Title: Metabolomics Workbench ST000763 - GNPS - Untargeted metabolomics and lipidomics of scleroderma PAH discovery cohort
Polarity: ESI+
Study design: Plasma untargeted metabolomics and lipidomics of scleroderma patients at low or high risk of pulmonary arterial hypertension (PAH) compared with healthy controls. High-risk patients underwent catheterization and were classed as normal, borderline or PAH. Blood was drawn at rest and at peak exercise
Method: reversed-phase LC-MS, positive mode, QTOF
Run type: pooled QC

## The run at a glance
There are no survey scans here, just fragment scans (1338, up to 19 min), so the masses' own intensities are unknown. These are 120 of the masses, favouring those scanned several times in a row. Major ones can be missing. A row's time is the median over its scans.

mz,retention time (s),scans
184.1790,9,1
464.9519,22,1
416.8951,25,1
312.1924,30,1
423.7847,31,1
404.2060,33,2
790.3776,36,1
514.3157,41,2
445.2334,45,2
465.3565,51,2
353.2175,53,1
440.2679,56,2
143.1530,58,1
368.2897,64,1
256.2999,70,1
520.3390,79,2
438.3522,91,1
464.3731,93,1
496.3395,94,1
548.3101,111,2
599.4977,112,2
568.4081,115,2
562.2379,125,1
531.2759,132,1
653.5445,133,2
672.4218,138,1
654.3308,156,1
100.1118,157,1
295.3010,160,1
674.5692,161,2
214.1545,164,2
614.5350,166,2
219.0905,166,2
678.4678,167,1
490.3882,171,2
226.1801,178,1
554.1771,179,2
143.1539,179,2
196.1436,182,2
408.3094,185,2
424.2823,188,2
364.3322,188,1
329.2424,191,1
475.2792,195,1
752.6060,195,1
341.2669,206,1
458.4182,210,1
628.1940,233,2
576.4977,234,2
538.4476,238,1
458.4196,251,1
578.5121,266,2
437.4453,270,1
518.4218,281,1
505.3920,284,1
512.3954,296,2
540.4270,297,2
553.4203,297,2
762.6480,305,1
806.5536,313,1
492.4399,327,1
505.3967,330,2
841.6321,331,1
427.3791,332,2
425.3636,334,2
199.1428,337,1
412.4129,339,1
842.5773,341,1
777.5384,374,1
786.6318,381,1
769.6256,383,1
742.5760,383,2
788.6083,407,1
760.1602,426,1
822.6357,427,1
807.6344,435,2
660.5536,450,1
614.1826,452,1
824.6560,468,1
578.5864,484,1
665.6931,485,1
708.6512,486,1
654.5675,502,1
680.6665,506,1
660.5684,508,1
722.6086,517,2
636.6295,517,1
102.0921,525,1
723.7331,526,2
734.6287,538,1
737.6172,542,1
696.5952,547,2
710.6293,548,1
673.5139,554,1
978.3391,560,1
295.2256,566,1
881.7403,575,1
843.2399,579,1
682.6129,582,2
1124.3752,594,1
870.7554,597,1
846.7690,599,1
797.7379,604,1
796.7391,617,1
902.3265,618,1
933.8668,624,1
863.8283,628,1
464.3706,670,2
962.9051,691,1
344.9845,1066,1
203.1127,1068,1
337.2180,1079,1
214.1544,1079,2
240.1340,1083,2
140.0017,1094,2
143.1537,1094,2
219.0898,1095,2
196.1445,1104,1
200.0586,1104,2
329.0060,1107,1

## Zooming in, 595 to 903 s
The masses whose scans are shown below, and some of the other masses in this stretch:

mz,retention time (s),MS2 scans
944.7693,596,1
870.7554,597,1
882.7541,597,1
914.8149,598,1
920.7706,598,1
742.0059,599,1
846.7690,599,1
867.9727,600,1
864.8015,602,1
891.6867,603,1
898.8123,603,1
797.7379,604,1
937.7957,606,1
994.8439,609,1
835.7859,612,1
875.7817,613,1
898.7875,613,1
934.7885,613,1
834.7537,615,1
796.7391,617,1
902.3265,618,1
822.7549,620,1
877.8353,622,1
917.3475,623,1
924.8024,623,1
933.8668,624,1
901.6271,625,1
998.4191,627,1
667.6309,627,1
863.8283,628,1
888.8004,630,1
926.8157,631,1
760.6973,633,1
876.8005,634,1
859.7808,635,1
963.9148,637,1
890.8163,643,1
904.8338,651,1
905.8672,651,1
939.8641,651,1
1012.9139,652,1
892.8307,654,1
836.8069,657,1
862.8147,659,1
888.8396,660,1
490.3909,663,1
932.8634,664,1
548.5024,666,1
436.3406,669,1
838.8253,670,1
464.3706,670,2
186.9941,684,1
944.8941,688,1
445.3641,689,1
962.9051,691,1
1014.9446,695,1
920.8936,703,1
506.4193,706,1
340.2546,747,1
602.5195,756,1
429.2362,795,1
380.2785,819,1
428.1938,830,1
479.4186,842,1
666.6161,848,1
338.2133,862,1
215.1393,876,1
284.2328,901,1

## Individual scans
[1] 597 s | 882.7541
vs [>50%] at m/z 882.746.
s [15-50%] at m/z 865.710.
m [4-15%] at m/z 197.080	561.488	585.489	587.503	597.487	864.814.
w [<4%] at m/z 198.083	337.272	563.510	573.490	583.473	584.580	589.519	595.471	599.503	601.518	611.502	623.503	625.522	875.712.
Level 3: TG 53:6 | C56H96O6 | [M+NH4]+.
Assigned peaks: m/z 197.080 C10H13O4+; m/z 561.488 C36H65O4+; m/z 573.490 C37H65O4+; m/z 583.473 C38H63O4+; m/z 584.580 C40H74NO+; m/z 585.489 C38H65O4+; m/z 587.503 C38H67O4+; m/z 589.519 C38H69O4+; m/z 595.471 C39H63O4+; m/z 597.487 C39H65O4+; m/z 599.503 C39H67O4+; m/z 601.518 C39H69O4+; m/z 611.502 C40H67O4+; m/z 623.503 C41H67O4+; m/z 625.522 C41H69O4+; m/z 882.746 C56H100NO6+ precursor

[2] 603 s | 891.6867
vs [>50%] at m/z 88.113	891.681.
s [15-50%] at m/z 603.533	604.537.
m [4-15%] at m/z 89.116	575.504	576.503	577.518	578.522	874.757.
Best ion formula, uncertain: C55H96KO6+. This ion alone may not settle the call.

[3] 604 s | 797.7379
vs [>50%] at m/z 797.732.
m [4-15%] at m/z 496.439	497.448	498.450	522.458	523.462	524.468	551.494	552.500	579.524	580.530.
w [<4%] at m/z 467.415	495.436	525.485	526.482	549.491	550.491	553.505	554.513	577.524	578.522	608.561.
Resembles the [M+NH4]+ spectrum of TG 44:0 (m/z 768.7076); the precursor differs by +CH3N. 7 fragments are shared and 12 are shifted. Likely C48H93NO6, observed as [M+NH4]+. Treat the relationship as a lead only.
Assigned peaks: m/z 496.439 C30H58NO4+; m/z 498.450 C30H60NO4+; m/z 524.468 C32H62NO4+; m/z 526.482 C32H64NO4+; m/z 554.513 C34H68NO4+; m/z 580.530 C36H70NO4+; m/z 608.561 C38H74NO4+; m/z 797.732 C48H97N2O6+ precursor

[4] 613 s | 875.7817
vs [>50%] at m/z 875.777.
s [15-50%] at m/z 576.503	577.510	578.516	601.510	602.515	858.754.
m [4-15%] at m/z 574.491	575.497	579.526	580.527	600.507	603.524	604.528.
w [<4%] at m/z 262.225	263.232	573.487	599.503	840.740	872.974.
Best ion formula, uncertain: C54H103N2O6+.
Structure candidates for C54H99NO6 [M+NH4]+, most likely first: CCCCCC=CCC=CCCCCCCCC(=O)OC(COC(=O)CCCCCCCC=CCCCCCCCN)COC(=O)CCCCCCCCCCCCCCC (in silico): 7%; CCCCCC=CCC=CCCCCCCCC(=O)OCC(COC(=O)CCCCCCCC=CCCCCCCCN)OC(=O)CCCCCCCCCCCCCCC (in silico): 4%; other: 89%
Assigned peaks: m/z 263.232 C13H31N2O3+; m/z 575.497 C32H67N2O6+; m/z 577.510 C36H67NO4+•; m/z 578.516 C36H68NO4+; m/z 599.503 C34H67N2O6+; m/z 601.510 C38H67NO4+•; m/z 602.515 C38H68NO4+; m/z 603.524 C38H69NO4+•; m/z 604.528 C38H70NO4+; m/z 858.754 C54H100NO6+ (NH3 lost); m/z 875.777 C54H103N2O6+ precursor

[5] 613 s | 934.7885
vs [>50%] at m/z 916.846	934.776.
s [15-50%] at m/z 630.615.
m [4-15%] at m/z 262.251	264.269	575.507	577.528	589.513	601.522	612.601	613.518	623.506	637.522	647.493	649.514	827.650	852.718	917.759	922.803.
Ion formula C60H104NO6+; adduct and structure open. This scan alone may not settle the call.

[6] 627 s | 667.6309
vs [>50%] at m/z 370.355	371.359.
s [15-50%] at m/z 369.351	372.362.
Best ion formula, uncertain: C46H81O2+. The selected precursor is its M+2 isotope peak.

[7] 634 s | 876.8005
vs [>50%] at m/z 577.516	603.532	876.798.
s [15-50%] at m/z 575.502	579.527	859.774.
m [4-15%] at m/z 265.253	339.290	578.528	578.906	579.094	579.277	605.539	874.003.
triacylglycerol; TG 52:2; C55H102O6; [M+NH4]+. Only the total of carbons and double bonds is known.
Assigned peaks: m/z 265.253 C18H33O+; m/z 339.290 C21H39O3+; m/z 575.502 C37H67O4+; m/z 577.516 C37H69O4+; m/z 603.532 C39H71O4+; m/z 859.774 C55H103O6+ (NH3 lost); m/z 876.798 C55H106NO6+ precursor

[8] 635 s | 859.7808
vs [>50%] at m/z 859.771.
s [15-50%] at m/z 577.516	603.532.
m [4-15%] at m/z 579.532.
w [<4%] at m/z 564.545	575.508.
Appears at about the same time as scan 7, and the two masses fit one molecule, C55H102O6, as [M+NH4]+ there and [M+H]+ here. So this ion is probably C55H103O6+.

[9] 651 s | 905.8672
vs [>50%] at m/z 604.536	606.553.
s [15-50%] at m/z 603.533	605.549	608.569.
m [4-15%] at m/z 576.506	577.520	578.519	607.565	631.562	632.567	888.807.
Best ion formula, uncertain: C57H113N2O5+. This ion alone may not settle the call.

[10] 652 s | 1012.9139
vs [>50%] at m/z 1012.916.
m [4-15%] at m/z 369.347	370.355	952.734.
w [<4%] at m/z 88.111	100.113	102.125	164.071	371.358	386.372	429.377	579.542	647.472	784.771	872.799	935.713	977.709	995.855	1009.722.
Low-mass fragments fit 100.113 C6H14N+, 88.111 C5H14N+.

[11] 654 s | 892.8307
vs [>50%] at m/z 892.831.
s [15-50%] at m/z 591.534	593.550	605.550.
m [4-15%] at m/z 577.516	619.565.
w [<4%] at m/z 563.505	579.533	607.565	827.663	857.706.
[M+NH4]+ of TG 53:1, C56H106O6 (rule-based lipid annotation).
Assigned peaks: m/z 563.505 C36H67O4+; m/z 577.516 C37H69O4+; m/z 579.533 C37H71O4+; m/z 591.534 C38H71O4+; m/z 593.550 C38H73O4+; m/z 605.550 C39H73O4+; m/z 607.565 C39H75O4+; m/z 619.565 C40H75O4+; m/z 892.831 C56H110NO6+ precursor

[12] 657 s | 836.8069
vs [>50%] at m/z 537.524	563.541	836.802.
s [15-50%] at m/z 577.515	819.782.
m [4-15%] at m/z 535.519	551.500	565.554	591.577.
Best ion formula, uncertain: C53H106NO5+.
Assigned peaks: m/z 537.524 C35H69O3+; m/z 563.541 C37H71O3+; m/z 565.554 C37H73O3+; m/z 819.782 C53H103O5+ (NH3 lost); m/z 836.802 C53H106NO5+ precursor

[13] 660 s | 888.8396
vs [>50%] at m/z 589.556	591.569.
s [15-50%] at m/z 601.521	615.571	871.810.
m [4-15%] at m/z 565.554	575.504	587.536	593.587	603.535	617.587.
Best ion formula, uncertain: C57H110NO5+.
Assigned peaks: m/z 565.554 C37H73O3+; m/z 575.504 C37H67O4+; m/z 589.556 C39H73O3+; m/z 591.569 C39H75O3+; m/z 593.587 C39H77O3+; m/z 603.535 C39H71O4+; m/z 615.571 C41H75O3+; m/z 617.587 C41H77O3+; m/z 871.810 C57H107O5+ (NH3 lost)

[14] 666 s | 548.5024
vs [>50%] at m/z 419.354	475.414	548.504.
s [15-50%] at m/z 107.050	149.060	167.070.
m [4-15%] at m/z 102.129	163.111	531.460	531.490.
Likely Irganox 1076, CCCCCCCCCCCCCCCCCCOC(=O)CCc1cc(C(C)(C)C)c(O)c(C(C)(C)C)c1 or a close isomer (C35H62O3, [M+NH4]+). Class: Fatty Acyls.
Structure candidates for C35H62O3 [M+NH4]+, most likely first: Irganox 1076, CCCCCCCCCCCCCCCCCCOC(=O)CCc1cc(C(C)(C)C)c(O)c(C(C)(C)C)c1: 44%; octadecyl 3-(2,3-ditert-butyl-4-hydroxyphenyl)propanoate, CCCCCCCCCCCCCCCCCCOC(=O)CCc1ccc(O)c(C(C)(C)C)c1C(C)(C)C: 3%; other: 53%
Assigned peaks: m/z 107.050 C7H7O+; m/z 149.060 C9H9O2+; m/z 167.070 C9H11O3+; m/z 419.354 C27H47O3+; m/z 475.414 C31H55O3+ (C4H11N lost); m/z 548.504 C35H66NO3+ precursor

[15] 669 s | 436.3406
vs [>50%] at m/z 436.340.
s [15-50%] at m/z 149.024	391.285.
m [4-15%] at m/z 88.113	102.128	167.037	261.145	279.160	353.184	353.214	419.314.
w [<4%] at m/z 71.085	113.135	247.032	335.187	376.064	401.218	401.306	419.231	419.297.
Best ion formula, uncertain: C26H46NO4+. Class: Benzene and substituted derivatives. This scan alone may not settle the call.
Assigned peaks: m/z 149.024 C8H5O3+; m/z 279.160 C16H23O4+; m/z 391.285 C24H39O4+ (C2H7N lost); m/z 401.306 C26H41O3+ (H2O + NH3 lost); m/z 419.314 C26H43O4+ (NH3 lost); m/z 436.340 C26H46NO4+ precursor

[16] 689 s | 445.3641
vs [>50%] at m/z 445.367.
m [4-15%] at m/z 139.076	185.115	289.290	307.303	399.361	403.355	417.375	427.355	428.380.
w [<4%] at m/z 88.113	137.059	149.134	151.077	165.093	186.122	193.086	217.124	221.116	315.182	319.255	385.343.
Mass differences fit H2O to 427.355, C2H2O to 403.355, C2H4O2 to 385.343. Low-mass fragments fit 139.076 C8H11O2+, 88.113 C5H14N+.

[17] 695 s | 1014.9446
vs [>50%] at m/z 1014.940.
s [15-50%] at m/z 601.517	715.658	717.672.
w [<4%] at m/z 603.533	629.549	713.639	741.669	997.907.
Lipid: TG 62:3 (C65H120O6, [M+NH4]+).
Assigned peaks: m/z 601.517 C39H69O4+; m/z 603.533 C39H71O4+; m/z 629.549 C41H73O4+; m/z 715.658 C47H87O4+; m/z 1014.940 C65H124NO6+ precursor

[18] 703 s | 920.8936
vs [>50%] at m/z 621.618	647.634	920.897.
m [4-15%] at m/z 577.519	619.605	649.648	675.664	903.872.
Best ion formula, uncertain: C59H118NO5+.
Assigned peaks: m/z 619.605 C41H79O3+; m/z 621.618 C41H81O3+; m/z 647.634 C43H83O3+; m/z 649.648 C43H85O3+; m/z 675.664 C45H87O3+; m/z 903.872 C59H115O5+ (NH3 lost); m/z 920.897 C59H118NO5+ precursor

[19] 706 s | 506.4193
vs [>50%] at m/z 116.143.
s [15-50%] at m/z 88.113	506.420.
Ranked ion formulas (unconfirmed): C31H56NO4+, score 0.80. Under C31H56NO4+: peaks explained: 116.143 C7H18N+, 88.113 C5H14N+.

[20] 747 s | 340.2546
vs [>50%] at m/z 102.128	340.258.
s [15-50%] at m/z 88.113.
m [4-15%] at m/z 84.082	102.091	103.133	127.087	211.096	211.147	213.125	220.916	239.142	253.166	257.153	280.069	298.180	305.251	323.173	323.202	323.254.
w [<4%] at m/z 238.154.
Low-mass fragments fit 102.128 C6H16N+, 88.113 C5H14N+.

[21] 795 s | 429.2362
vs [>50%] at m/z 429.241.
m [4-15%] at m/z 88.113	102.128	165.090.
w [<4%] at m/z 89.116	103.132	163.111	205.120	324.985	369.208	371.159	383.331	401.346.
Low-mass fragments fit 102.128 C6H16N+, 88.113 C5H14N+.

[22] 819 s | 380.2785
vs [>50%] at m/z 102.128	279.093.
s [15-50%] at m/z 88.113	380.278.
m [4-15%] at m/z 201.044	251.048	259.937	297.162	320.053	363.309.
Low-mass fragments fit 102.128 C6H16N+, 88.113 C5H14N+.

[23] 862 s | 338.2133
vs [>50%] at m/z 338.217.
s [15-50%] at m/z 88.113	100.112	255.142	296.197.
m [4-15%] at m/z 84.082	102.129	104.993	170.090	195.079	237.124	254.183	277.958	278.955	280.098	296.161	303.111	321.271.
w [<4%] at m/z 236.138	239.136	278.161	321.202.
Low-mass fragments fit 102.129 C6H16N+, 100.112 C6H14N+, 88.113 C5H14N+.

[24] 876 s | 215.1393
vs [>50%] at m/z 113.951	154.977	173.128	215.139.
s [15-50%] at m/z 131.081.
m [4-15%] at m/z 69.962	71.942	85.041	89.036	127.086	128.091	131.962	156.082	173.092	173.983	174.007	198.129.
Best ion formula, uncertain: C10H19N2O3+. The call may need more than this one scan. Some main peaks are unassigned, so the spectrum may be mixed.

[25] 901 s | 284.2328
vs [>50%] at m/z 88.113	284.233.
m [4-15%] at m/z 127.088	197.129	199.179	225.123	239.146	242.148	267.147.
Ranked ion formulas (unconfirmed): C15H30N3O2+, score 0.10. Low-mass fragments fit 88.113 C5H14N+.

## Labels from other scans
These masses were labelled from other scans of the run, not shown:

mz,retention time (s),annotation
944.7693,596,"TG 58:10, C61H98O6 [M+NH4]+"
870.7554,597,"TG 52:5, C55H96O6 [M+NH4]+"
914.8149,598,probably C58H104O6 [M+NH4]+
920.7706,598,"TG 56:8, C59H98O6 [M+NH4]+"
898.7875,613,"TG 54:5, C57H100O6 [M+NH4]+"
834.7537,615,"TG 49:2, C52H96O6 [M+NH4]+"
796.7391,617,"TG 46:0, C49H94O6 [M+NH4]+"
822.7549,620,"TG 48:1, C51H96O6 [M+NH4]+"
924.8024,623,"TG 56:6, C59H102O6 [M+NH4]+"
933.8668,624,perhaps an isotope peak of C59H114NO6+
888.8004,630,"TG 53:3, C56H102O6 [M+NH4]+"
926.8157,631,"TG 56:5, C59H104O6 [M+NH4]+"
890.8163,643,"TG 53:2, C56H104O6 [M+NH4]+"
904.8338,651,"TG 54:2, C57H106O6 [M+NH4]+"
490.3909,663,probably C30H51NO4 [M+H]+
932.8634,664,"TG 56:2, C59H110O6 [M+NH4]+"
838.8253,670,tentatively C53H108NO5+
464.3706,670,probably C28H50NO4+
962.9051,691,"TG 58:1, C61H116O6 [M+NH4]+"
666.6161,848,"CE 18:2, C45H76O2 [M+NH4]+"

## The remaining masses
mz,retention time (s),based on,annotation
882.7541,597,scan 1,"TG 53:6, C56H96O6 [M+NH4]+"
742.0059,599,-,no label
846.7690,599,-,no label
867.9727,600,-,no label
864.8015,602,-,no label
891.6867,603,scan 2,tentatively C55H96KO6+
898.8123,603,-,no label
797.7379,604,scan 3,probably C48H93NO6 [M+NH4]+
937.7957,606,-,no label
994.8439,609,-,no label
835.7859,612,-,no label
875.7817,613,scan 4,tentatively C54H103N2O6+
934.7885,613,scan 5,probably C60H104NO6+
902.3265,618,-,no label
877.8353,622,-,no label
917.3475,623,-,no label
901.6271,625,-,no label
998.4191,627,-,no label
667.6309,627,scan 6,perhaps an isotope peak of C46H81O2+
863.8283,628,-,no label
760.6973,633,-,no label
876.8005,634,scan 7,"TG 52:2, C55H102O6 [M+NH4]+"
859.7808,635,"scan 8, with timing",probably [M+H]+ of the molecule that gives 876.8005 (TG 52:2)
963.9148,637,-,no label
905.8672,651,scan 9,tentatively C57H113N2O5+
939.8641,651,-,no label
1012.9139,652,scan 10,no label
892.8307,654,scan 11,"TG 53:1, C56H106O6 [M+NH4]+"
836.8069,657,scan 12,tentatively C53H106NO5+
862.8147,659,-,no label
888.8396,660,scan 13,tentatively C57H110NO5+
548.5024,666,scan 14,"likely Irganox 1076 or an isomer, C35H62O3 [M+NH4]+, usually a lab contaminant"
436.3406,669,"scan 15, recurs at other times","tentatively C26H46NO4+ (perhaps background, or a peak's tail)"
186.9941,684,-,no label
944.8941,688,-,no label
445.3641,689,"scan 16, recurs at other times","no label (perhaps background, or a peak's tail)"
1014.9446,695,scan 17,"TG 62:3, C65H120O6 [M+NH4]+"
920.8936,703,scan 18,tentatively C59H118NO5+
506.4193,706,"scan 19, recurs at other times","no label (perhaps background, or a peak's tail)"
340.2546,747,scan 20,no label
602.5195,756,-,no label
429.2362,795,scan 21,no label
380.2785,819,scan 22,no label
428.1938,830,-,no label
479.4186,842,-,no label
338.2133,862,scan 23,no label
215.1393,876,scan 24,tentatively C10H19N2O3+ (the spectrum may be mixed)
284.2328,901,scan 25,no label

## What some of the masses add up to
- At 634 s, 2 masses probably come from one molecule, TG 52:2 (C55H102O6): 876.8005 [M+NH4]+ and 859.7808 [M+H]+.